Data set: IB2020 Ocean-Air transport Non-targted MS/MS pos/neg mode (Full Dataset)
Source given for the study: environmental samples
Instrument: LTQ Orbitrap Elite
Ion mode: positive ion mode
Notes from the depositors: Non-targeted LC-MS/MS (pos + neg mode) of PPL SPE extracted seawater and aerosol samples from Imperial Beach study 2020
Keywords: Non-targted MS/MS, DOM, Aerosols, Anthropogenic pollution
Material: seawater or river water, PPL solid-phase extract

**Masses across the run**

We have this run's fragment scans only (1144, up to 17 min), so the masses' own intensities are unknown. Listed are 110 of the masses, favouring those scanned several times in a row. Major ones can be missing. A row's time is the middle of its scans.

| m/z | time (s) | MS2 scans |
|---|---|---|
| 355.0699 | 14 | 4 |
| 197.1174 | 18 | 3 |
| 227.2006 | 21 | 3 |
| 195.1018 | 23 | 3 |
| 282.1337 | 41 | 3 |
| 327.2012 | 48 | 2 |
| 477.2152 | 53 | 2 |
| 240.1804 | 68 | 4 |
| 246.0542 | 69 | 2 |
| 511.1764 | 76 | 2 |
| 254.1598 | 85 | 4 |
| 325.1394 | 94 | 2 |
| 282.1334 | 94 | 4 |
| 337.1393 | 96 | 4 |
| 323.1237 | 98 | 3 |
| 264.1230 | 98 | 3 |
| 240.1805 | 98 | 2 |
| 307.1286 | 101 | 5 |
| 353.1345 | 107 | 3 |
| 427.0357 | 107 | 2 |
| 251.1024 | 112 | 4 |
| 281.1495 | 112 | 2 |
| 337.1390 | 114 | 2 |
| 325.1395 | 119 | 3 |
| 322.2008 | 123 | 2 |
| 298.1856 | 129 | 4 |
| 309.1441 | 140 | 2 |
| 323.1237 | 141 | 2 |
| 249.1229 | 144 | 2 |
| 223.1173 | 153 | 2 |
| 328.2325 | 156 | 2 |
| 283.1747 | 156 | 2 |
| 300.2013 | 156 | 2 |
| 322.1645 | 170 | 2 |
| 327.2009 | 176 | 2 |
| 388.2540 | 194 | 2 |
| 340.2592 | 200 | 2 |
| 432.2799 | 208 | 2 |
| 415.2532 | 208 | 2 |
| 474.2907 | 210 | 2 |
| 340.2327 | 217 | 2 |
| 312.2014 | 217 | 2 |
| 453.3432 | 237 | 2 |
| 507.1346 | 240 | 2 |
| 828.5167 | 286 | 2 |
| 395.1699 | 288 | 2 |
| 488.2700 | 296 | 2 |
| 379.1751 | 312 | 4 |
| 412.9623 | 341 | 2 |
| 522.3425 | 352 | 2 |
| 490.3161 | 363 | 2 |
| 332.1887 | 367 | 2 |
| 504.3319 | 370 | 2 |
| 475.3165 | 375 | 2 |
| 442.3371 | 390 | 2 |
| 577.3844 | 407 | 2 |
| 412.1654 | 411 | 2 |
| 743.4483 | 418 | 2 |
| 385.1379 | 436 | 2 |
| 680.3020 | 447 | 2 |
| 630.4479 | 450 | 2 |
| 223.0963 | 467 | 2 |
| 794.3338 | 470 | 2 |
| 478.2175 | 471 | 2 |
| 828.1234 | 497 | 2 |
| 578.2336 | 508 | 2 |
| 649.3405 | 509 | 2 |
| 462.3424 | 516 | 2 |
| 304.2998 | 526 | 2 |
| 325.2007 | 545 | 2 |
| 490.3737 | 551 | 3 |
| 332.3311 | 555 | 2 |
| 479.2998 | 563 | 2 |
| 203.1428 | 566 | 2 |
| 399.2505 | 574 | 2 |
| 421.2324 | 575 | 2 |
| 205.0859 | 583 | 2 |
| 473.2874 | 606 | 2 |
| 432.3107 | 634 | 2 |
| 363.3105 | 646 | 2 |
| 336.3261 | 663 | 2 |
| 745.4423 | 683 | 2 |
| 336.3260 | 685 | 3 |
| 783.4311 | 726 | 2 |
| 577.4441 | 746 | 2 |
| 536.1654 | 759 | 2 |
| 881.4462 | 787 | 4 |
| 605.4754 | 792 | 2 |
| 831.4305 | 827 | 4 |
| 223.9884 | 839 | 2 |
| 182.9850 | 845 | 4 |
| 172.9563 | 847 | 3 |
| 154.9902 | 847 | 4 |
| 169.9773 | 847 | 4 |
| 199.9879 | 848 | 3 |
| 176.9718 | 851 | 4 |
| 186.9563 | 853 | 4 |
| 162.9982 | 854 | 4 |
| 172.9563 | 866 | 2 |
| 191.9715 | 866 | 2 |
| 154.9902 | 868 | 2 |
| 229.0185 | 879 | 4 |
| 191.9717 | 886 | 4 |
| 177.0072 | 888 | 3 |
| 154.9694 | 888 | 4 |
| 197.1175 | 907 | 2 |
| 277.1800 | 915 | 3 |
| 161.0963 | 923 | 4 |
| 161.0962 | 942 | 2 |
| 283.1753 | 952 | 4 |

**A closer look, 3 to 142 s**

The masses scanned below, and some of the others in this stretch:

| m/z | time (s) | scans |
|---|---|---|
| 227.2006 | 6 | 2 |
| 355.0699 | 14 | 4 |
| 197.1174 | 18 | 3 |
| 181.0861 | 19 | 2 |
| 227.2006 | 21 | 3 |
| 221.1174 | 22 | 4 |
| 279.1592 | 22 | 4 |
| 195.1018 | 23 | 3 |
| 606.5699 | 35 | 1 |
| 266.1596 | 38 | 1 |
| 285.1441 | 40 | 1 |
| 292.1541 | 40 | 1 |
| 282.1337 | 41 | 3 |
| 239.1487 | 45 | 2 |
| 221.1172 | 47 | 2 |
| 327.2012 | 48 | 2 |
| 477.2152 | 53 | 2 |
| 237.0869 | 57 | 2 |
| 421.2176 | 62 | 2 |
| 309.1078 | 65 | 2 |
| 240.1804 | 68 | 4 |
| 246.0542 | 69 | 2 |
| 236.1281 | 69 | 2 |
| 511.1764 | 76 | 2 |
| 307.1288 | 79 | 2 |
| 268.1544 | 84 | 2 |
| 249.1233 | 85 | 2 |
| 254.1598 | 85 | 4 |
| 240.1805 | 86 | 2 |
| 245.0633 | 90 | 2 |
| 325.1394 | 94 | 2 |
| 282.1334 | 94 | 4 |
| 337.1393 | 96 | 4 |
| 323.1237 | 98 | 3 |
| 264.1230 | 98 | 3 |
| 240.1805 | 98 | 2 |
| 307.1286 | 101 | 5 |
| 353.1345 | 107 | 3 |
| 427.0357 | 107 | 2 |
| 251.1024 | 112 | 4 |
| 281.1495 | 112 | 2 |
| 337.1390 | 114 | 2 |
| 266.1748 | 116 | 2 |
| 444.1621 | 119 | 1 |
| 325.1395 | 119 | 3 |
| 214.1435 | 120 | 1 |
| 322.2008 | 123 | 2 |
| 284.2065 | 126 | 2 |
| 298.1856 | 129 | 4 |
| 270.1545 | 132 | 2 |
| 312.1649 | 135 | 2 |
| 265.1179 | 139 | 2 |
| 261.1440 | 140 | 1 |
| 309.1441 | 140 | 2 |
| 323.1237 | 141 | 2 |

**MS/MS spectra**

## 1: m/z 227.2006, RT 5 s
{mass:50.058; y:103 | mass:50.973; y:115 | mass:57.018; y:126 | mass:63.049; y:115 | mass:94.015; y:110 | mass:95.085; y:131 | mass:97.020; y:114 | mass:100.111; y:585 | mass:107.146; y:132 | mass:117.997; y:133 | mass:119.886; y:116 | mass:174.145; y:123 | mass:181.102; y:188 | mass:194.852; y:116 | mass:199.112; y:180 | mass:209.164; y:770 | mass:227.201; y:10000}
Best ion formula, uncertain: C14H27O2+. This spectrum alone may not be enough to confirm it.

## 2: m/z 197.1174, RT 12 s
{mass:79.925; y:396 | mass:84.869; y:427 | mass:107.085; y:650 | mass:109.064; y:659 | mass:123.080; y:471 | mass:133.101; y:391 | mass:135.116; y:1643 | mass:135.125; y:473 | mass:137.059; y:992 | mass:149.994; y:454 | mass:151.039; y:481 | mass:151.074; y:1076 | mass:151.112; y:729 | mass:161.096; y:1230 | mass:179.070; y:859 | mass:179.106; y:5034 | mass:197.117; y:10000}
[M+H]+ of C11H16O3. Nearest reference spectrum Loliolide, CC1(C)CC(O)CC2(C)OC(=O)C=C12; the fit is partial, so an isomer is as likely. Compound class: Organoheterocyclic compounds / Benzofurans.
Fragment ions: 197.117 precursor; 179.106 C11H15O2+ loss of H2O; 161.096 C11H13O+ loss of 2 H2O; 151.112 C10H15O+ loss of CH2O2; 151.074 C9H11O2+ loss of C2H6O; 137.059 C8H9O2+ loss of C3H8O; 135.116 C10H15+ loss of CH2O3; 133.101 C10H13+ loss of CH2O2 + H2O; 123.080 C8H11O+ loss of C3H6O2; 109.064 C7H9O+ loss of C4H8O2; 107.085 C8H11+ loss of C3H6O3

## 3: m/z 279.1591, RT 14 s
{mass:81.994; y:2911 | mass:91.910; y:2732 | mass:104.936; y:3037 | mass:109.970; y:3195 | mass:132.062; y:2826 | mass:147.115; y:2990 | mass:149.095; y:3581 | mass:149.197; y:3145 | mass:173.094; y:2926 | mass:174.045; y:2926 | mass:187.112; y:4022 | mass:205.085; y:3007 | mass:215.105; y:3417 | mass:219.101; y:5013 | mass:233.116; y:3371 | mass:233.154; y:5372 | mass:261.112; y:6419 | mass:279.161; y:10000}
Best ion formula, uncertain: C16H23O4+.

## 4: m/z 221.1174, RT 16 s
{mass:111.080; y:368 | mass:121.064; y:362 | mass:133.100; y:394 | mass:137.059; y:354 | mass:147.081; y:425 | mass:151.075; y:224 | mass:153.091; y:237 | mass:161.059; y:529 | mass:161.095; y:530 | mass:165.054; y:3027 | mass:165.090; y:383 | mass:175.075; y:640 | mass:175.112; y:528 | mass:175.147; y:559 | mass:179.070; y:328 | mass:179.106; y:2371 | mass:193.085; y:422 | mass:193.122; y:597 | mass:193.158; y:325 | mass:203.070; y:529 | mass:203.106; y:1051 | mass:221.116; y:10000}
Composition C13H17O3+; not identified further. Confidence 1.00.
Fragment ions: 221.116 precursor; 203.106 C13H15O2+ loss of H2O; 193.122 C12H17O2+ loss of CO; 193.085 C11H13O3+ loss of C2H4; 179.106 C11H15O2+ loss of C2H2O; 179.070 C10H11O3+ loss of C3H6; 175.112 C12H15O+ loss of CH2O2; 175.075 C11H11O2+ loss of C2H6O; 165.090 C10H13O2+ loss of C3H4O; 165.054 C9H9O3+ loss of C4H8; 161.095 C11H13O+ loss of C2H4O2; 161.059 C10H9O2+ loss of C3H8O; 153.091 C9H13O2+ loss of C4H4O; 151.075 C9H11O2+ loss of C4H6O; 147.081 C10H11O+ loss of C3H6O2; 137.059 C8H9O2+ loss of C5H8O; 133.100 C10H13+ loss of C3H4O3; 121.064 C8H9O+; 111.080 C7H11O+

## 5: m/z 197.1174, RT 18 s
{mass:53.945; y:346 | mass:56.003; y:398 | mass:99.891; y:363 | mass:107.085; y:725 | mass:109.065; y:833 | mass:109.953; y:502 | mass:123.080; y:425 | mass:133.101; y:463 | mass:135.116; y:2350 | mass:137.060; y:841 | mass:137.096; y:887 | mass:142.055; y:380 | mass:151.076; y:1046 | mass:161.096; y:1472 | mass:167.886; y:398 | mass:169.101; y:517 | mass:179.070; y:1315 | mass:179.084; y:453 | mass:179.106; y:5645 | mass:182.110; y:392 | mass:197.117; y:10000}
[M+H]+ of C11H16O3, probably Loliolide, CC1(C)CC(O)CC2(C)OC(=O)C=C12. A better scan would help confirm this. Confidence 0.82.
Ranked candidates for C11H16O3 [M+H]+: 82% Loliolide, CC1(C)CC(O)CC2(C)OC(=O)C=C12; 18% none of these
Fragment ions: 197.117 precursor; 179.106 C11H15O2+ loss of H2O; 161.096 C11H13O+ loss of 2 H2O; 151.076 C9H11O2+ loss of C2H6O; 137.096 C9H13O+ loss of C2H4O2; 137.060 C8H9O2+ loss of C3H8O; 135.116 C10H15+ loss of CH2O3; 133.101 C10H13+ loss of CH2O2 + H2O; 123.080 C8H11O+ loss of C3H6O2; 109.065 C7H9O+ loss of C4H8O2; 107.085 C8H11+ loss of C3H6O3

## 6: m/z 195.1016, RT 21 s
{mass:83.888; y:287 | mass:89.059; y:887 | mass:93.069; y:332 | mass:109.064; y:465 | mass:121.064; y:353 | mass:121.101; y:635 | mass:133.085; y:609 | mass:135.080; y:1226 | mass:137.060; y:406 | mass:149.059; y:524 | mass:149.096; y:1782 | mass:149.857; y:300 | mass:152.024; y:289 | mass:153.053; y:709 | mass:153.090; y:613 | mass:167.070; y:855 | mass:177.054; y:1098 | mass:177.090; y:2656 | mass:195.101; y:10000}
Ion C11H15O3+, likely [M+H]+ of C11H14O3; structure open. Confidence 0.97.
Fragment ions: 195.101 precursor; 177.090 C11H13O2+ loss of H2O; 167.070 C9H11O3+ loss of C2H4; 153.090 C9H13O2+ loss of C2H2O; 153.053 C8H9O3+ loss of C3H6; 149.096 C10H13O+ loss of CH2O2; 149.059 C9H9O2+ loss of C2H6O; 137.060 C8H9O2+ loss of C3H6O; 135.080 C9H11O+ loss of C2H4O2; 121.101 C9H13+ loss of C2H2O3; 121.064 C8H9O+ loss of C3H6O2; 109.064 C7H9O+ loss of C4H6O2; 93.069 C7H9+

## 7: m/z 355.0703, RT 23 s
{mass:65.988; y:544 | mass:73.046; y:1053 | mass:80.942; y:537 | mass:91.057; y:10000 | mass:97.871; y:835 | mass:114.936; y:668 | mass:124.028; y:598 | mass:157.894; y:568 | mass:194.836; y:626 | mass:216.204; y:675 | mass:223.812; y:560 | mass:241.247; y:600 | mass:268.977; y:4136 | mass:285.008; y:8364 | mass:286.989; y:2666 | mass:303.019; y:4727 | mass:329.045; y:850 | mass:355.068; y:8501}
Likely siloxane background ion. Confidence 0.95.

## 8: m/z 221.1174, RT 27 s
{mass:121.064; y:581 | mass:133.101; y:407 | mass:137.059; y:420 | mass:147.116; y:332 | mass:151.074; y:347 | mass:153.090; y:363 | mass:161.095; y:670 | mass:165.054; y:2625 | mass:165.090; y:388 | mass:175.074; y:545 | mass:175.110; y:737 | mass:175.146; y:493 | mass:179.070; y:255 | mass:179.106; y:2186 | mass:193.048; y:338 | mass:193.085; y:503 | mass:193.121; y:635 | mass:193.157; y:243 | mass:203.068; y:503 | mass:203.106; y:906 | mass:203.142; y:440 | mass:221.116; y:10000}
Composition C13H17O3+; not identified further. Confidence 1.00.
Fragment ions: 221.116 precursor; 203.106 C13H15O2+ loss of H2O; 193.121 C12H17O2+ loss of CO; 193.085 C11H13O3+ loss of C2H4; 179.106 C11H15O2+ loss of C2H2O; 179.070 C10H11O3+ loss of C3H6; 175.110 C12H15O+ loss of CH2O2; 175.074 C11H11O2+ loss of C2H6O; 165.090 C10H13O2+ loss of C3H4O; 165.054 C9H9O3+ loss of C4H8; 161.095 C11H13O+ loss of C2H4O2; 153.090 C9H13O2+ loss of C4H4O; 151.074 C9H11O2+ loss of C4H6O; 147.116 C11H15+ loss of C2H2O3; 137.059 C8H9O2+ loss of C5H8O; 133.101 C10H13+ loss of C3H4O3; 121.064 C8H9O+

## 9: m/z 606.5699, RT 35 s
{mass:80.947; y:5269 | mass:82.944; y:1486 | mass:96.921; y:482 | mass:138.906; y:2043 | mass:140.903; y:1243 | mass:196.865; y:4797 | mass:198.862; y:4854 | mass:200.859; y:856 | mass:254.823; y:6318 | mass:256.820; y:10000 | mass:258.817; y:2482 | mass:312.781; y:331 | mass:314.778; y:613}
Likely inorganic or metal-containing ion. Confidence 0.80.

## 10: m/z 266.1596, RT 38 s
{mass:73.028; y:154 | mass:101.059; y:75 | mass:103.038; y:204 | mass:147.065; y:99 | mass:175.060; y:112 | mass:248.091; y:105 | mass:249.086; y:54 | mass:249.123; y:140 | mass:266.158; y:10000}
Best ion formula, uncertain: C11H24NO6+. This ion alone may not settle the call. Confidence 0.78.
Fragment ions: 266.158 precursor; 147.065 C6H11O4+; 103.038 C4H7O3+; 101.059 C5H9O2+; 73.028 C3H5O2+

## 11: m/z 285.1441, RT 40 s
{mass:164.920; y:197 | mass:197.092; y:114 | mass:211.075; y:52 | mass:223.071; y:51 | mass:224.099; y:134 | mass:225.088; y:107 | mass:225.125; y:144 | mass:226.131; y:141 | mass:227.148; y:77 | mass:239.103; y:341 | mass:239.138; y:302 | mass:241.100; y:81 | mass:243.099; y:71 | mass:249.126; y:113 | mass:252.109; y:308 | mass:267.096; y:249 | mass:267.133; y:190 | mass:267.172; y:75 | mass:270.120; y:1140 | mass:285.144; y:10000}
[M+H]+ of C13H20N2O5; best candidate, uncertain: Palythene, CC=CNC1=C(OC)C(=NCC(=O)O)CC(O)(CO)C1. Confidence 0.60. Class: Carboxylic acids and derivatives.
Ranked candidates for C13H20N2O5 [M+H]+: 60% Palythene, CC=CNC1=C(OC)C(=NCC(=O)O)CC(O)(CO)C1; 4% CC=C(NC1=C(OC)C(=NC)CC(O)(CO)C1)C(=O)O (in silico); 3% COC1=C(NCC(=O)O)CCCCCC1=NCC(=O)O; 33% none of these
Fragment ions: 285.144 precursor; 270.120 C12H18N2O5+•; 267.133 C13H19N2O4+ loss of H2O; 252.109 C12H16N2O4+•; 239.138 C12H19N2O3+ loss of CH2O2; 239.103 C11H15N2O4+ loss of C2H6O; 226.131 C11H18N2O3+•; 223.071 C10H11N2O4+

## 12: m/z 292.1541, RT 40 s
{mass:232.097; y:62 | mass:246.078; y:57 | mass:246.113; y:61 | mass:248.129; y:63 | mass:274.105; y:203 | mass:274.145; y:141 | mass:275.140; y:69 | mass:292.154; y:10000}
Best ion formula, uncertain: C16H22NO4+. A better scan would help confirm this.

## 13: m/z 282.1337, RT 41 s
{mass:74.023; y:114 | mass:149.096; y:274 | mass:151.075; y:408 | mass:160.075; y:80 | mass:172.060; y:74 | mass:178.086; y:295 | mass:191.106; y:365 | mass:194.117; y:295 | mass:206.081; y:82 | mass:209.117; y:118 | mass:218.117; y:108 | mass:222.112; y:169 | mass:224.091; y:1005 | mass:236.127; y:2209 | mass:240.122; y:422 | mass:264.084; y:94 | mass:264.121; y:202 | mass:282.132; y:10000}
Ion C14H20NO5+, likely [M+H]+ of C14H19NO5; structure open. Confidence 0.98. Class: Carboxylic acids and derivatives.
Fragment ions: 282.132 precursor; 240.122 C12H18NO4+ loss of C2H2O; 236.127 C13H18NO3+ loss of CH2O2; 224.091 C11H14NO4+ loss of C3H6O; 222.112 C12H16NO3+ loss of C2H4O2; 218.117 C13H16NO2+ loss of CH2O2 + H2O; 209.117 C12H17O3+ loss of C2H3NO2; 194.117 C11H16NO2+ loss of C3H4O3; 191.106 C12H15O2+ loss of C2H5NO3; 178.086 C10H12NO2+; 151.075 C9H11O2+; 149.096 C10H13O+; 74.023 C2H4NO2+

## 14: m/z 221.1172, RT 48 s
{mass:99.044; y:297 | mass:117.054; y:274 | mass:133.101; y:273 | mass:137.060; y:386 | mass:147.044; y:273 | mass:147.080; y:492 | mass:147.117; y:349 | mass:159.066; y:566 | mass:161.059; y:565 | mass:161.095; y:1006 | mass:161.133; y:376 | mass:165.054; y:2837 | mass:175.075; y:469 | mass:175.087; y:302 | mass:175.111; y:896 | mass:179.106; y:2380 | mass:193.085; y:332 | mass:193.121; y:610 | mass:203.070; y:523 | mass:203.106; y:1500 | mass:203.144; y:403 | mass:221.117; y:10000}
Composition C13H17O3+; not identified further. Confidence 1.00.
Fragment ions: 221.117 precursor; 203.106 C13H15O2+ loss of H2O; 193.121 C12H17O2+ loss of CO; 193.085 C11H13O3+ loss of C2H4; 179.106 C11H15O2+ loss of C2H2O; 175.111 C12H15O+ loss of CH2O2; 175.075 C11H11O2+ loss of C2H6O; 165.054 C9H9O3+ loss of C4H8; 161.095 C11H13O+ loss of C2H4O2; 161.059 C10H9O2+ loss of C3H8O; 147.117 C11H15+ loss of C2H2O3; 147.080 C10H11O+ loss of C3H6O2; 147.044 C9H7O2+ loss of C4H10O; 137.060 C8H9O2+ loss of C5H8O; 133.101 C10H13+ loss of C3H4O3; 117.054 C5H9O3+; 99.044 C5H7O2+

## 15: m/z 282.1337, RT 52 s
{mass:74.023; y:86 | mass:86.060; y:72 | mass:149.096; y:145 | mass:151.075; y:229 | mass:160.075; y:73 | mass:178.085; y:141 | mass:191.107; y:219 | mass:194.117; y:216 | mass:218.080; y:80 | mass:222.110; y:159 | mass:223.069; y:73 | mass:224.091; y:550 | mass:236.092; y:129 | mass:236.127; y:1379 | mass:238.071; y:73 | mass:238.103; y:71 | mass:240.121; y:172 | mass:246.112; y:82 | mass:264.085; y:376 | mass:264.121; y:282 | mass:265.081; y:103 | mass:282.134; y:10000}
Ion C14H20NO5+, likely [M+H]+ of C14H19NO5; structure open. Confidence 0.96. Class: Carboxylic acids and derivatives.
Fragment ions: 282.134 precursor; 246.112 C14H16NO3+ loss of 2 H2O; 236.127 C13H18NO3+ loss of CH2O2; 236.092 C12H14NO4+ loss of C2H6O; 224.091 C11H14NO4+ loss of C3H6O; 218.080 C12H12NO3+; 194.117 C11H16NO2+ loss of C3H4O3; 191.107 C12H15O2+ loss of C2H5NO3; 178.085 C10H12NO2+; 160.075 C10H10NO+; 151.075 C9H11O2+; 149.096 C10H13O+; 86.060 C4H8NO+; 74.023 C2H4NO2+

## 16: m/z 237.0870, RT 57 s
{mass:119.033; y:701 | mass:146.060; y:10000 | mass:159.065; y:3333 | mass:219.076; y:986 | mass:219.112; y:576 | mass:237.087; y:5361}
Composition C11H13N2O4+; not identified further. Confidence 0.96.
Ranked candidates for C11H12N2O4 [M+H]+: 14% 3-(3-hydroxy-2-oxo-2,3-dihydro-1H-indol-3-yl)-alanine, NC(CC1(O)C(=O)Nc2ccccc21)C(=O)O; 86% none of these
Fragment ions: 237.087 precursor; 219.076 C11H11N2O3+ loss of H2O; 159.065 C7H11O4+ loss of C4H2N2; 146.060 C9H8NO+ loss of C2H5NO3; 119.033 C4H7O4+

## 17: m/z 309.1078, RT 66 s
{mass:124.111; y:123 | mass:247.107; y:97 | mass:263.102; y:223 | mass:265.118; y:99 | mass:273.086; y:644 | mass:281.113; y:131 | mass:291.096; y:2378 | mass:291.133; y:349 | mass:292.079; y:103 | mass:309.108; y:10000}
Composition C14H17N2O6+; not identified further. Confidence 1.00.
Ranked candidates: 21% Indicaxanthin, O=C([O-])C1=CC(=CC=[N+]2CCCC2C(=O)O)CC(C(=O)O)N1 as [M+H]+; 4% O=C(O)C1=NC(C(=O)O)CC(C=CNC(CCCO)C(=O)O)=C1 as [M+H-H2O]+; 75% none of these
Fragment ions: 309.108 precursor; 291.096 C14H15N2O5+ loss of H2O; 273.086 C14H13N2O4+ loss of 2 H2O; 265.118 C13H17N2O4+ loss of CO2; 263.102 C13H15N2O4+ loss of CH2O2; 247.107 C13H15N2O3+ loss of CH2O3; 124.111 C8H14N+

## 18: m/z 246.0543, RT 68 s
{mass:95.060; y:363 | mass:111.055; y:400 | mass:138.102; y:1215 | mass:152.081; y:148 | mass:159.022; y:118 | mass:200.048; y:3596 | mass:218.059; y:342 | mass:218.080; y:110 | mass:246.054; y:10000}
Formula only (level 4): C8H11N3O4S, [M+H]+.
Fragment ions: 246.054 precursor; 218.059 C7H12N3O3S+ loss of CO; 200.048 C7H10N3O2S+ loss of CH2O2; 152.081 C7H10N3O+ loss of CH2O3S; 138.102 C7H12N3+; 111.055 C5H7N2O+; 95.060 C5H7N2+

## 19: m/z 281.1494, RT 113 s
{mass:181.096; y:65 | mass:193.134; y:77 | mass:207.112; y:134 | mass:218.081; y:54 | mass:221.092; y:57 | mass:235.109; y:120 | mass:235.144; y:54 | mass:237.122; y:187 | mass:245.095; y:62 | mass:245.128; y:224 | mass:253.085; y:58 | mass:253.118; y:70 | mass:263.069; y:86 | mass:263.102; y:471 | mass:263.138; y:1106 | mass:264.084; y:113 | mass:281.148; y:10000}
Composition C14H21N2O4+; not identified further. This ion alone may not settle the call. Confidence 0.94.
Fragment ions: 281.148 precursor; 263.138 C14H19N2O3+ loss of H2O; 245.128 C14H17N2O2+ loss of 2 H2O; 237.122 C12H17N2O3+ loss of C2H4O; 235.144 C13H19N2O2+ loss of CH2O2; 221.092 C11H13N2O3+ loss of C3H8O; 218.081 C12H12NO3+; 207.112 C11H15N2O2+ loss of C3H6O2; 193.134 C11H17N2O+ loss of C3H4O3; 181.096 C9H13N2O2+

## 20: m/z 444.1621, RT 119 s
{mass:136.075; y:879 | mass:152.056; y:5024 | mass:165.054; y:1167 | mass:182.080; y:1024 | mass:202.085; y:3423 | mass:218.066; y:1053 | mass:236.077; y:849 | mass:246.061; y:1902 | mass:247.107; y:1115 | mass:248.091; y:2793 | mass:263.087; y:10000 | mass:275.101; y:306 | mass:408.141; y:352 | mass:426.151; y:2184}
Ion C19H22N7O6+, likely [M+H]+ of C19H21N7O6; structure open. Confidence 0.93. Class: Carboxylic acids and derivatives.
Fragment ions: 426.151 C19H20N7O5+ loss of H2O; 263.087 C10H11N6O3+; 248.091 C13H14NO4+; 247.107 C13H15N2O3+; 246.061 C10H8N5O3+; 236.077 C9H10N5O3+; 218.066 C9H8N5O2+; 202.085 C12H12NO2+; 182.080 C9H12NO3+; 165.054 C9H9O3+; 152.056 C5H6N5O+; 136.075 C8H10NO+

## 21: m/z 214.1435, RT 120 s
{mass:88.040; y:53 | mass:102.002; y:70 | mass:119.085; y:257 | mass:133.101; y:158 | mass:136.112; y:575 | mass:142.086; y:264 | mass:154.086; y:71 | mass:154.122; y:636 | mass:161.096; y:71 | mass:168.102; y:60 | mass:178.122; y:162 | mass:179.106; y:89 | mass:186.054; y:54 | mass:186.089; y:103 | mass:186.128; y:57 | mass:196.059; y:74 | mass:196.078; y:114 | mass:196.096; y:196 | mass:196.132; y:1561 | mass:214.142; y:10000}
Ion C11H20NO3+, likely [M+H]+ of C11H19NO3; structure open. Confidence 0.98.
Fragment ions: 214.142 precursor; 196.132 C11H18NO2+ loss of H2O; 179.106 C11H15O2+ loss of H2O + NH3; 178.122 C11H16NO+ loss of 2 H2O; 161.096 C11H13O+ loss of 2 H2O + NH3; 154.122 C9H16NO+ loss of C2H4O2; 154.086 C8H12NO2+ loss of C3H8O; 142.086 C7H12NO2+ loss of C4H8O; 136.112 C9H14N+ loss of C2H6O3; 133.101 C10H13+; 119.085 C9H11+

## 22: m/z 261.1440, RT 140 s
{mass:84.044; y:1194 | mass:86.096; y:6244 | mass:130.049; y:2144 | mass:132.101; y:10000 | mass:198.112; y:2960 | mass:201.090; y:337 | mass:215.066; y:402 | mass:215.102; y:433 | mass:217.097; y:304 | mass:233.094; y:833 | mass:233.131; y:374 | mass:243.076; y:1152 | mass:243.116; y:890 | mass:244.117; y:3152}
C11H20N2O5, [M+H]+: gamma-Glutamylleucine or an isomer (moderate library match). CC(C)CC(N=C(O)CCC(N)C(=O)O)C(=O)O. Class: Organic acids and derivatives > Carboxylic acids and derivatives.
Fragment ions: 244.117 C11H18NO5+ loss of NH3; 198.112 C10H16NO3+ loss of CH5NO2; 132.101 C6H14NO2+; 130.049 C5H8NO3+; 86.096 C5H12N+; 84.044 C4H6NO+

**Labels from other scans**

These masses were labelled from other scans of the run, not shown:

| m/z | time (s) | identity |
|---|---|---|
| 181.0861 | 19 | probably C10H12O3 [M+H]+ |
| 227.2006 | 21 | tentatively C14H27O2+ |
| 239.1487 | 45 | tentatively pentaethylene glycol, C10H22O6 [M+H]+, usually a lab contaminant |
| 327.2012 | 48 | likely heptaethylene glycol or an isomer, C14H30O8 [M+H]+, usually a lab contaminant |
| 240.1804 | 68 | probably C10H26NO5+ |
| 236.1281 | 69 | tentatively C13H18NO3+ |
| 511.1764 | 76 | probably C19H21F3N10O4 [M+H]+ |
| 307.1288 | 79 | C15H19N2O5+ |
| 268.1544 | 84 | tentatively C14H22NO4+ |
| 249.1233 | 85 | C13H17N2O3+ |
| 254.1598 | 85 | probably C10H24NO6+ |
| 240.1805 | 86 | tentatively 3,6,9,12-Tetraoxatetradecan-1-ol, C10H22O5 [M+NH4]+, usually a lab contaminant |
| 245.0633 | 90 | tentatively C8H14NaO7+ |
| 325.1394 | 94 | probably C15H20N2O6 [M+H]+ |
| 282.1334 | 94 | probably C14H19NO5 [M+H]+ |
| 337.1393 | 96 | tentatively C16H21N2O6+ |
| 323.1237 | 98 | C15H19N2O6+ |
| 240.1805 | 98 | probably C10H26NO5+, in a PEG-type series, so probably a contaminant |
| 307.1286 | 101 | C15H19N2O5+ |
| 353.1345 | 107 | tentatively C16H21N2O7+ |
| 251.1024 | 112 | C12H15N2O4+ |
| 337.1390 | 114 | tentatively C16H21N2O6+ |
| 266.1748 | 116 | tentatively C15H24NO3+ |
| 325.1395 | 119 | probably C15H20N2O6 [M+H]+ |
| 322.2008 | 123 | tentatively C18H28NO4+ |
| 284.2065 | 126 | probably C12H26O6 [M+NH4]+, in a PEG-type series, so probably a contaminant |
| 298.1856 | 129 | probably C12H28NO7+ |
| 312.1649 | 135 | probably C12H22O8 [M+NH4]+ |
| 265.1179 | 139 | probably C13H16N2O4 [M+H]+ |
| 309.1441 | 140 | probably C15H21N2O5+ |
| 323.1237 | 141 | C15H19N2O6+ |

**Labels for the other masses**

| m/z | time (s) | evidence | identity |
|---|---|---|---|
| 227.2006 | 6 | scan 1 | tentatively C14H27O2+ |
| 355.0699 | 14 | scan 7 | probably a siloxane background ion |
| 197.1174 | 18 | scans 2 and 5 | likely Loliolide, C11H16O3 [M+H]+ |
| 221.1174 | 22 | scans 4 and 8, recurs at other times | C13H17O3+ (perhaps background, or a peak's tail) |
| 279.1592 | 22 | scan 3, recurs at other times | tentatively C16H23O4+ (perhaps background, or a peak's tail) |
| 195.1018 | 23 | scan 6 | probably C11H14O3 [M+H]+ |
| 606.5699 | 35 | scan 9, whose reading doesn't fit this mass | unlabelled |
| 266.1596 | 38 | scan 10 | tentatively C11H24NO6+ |
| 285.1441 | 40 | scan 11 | tentatively Palythene, C13H20N2O5 [M+H]+ |
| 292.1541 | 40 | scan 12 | tentatively C16H22NO4+ |
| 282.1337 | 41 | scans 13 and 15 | probably C14H19NO5 [M+H]+ |
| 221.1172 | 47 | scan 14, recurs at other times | C13H17O3+ (perhaps background, or a peak's tail) |
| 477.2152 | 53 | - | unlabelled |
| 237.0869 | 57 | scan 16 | C11H13N2O4+ |
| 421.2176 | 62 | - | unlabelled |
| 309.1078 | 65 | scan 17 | C14H17N2O6+ |
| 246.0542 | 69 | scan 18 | probably C8H11N3O4S [M+H]+ |
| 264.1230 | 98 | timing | probably [M+H-H2O]+ of the molecule that gives 282.1334 (C14H19NO5) |
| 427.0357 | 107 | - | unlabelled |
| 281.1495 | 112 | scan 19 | probably C14H21N2O4+ |
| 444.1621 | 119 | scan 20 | probably C19H21N7O6 [M+H]+ |
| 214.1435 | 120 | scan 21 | probably C11H19NO3 [M+H]+ |
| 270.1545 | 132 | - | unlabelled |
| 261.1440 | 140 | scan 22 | tentatively gamma-Glutamylleucine or an isomer, C11H20N2O5 [M+H]+ |

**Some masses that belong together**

- At 94 s, 2 masses probably come from one molecule, C14H19NO5: 282.1334 [M+H]+ and 264.1230 [M+H-H2O]+.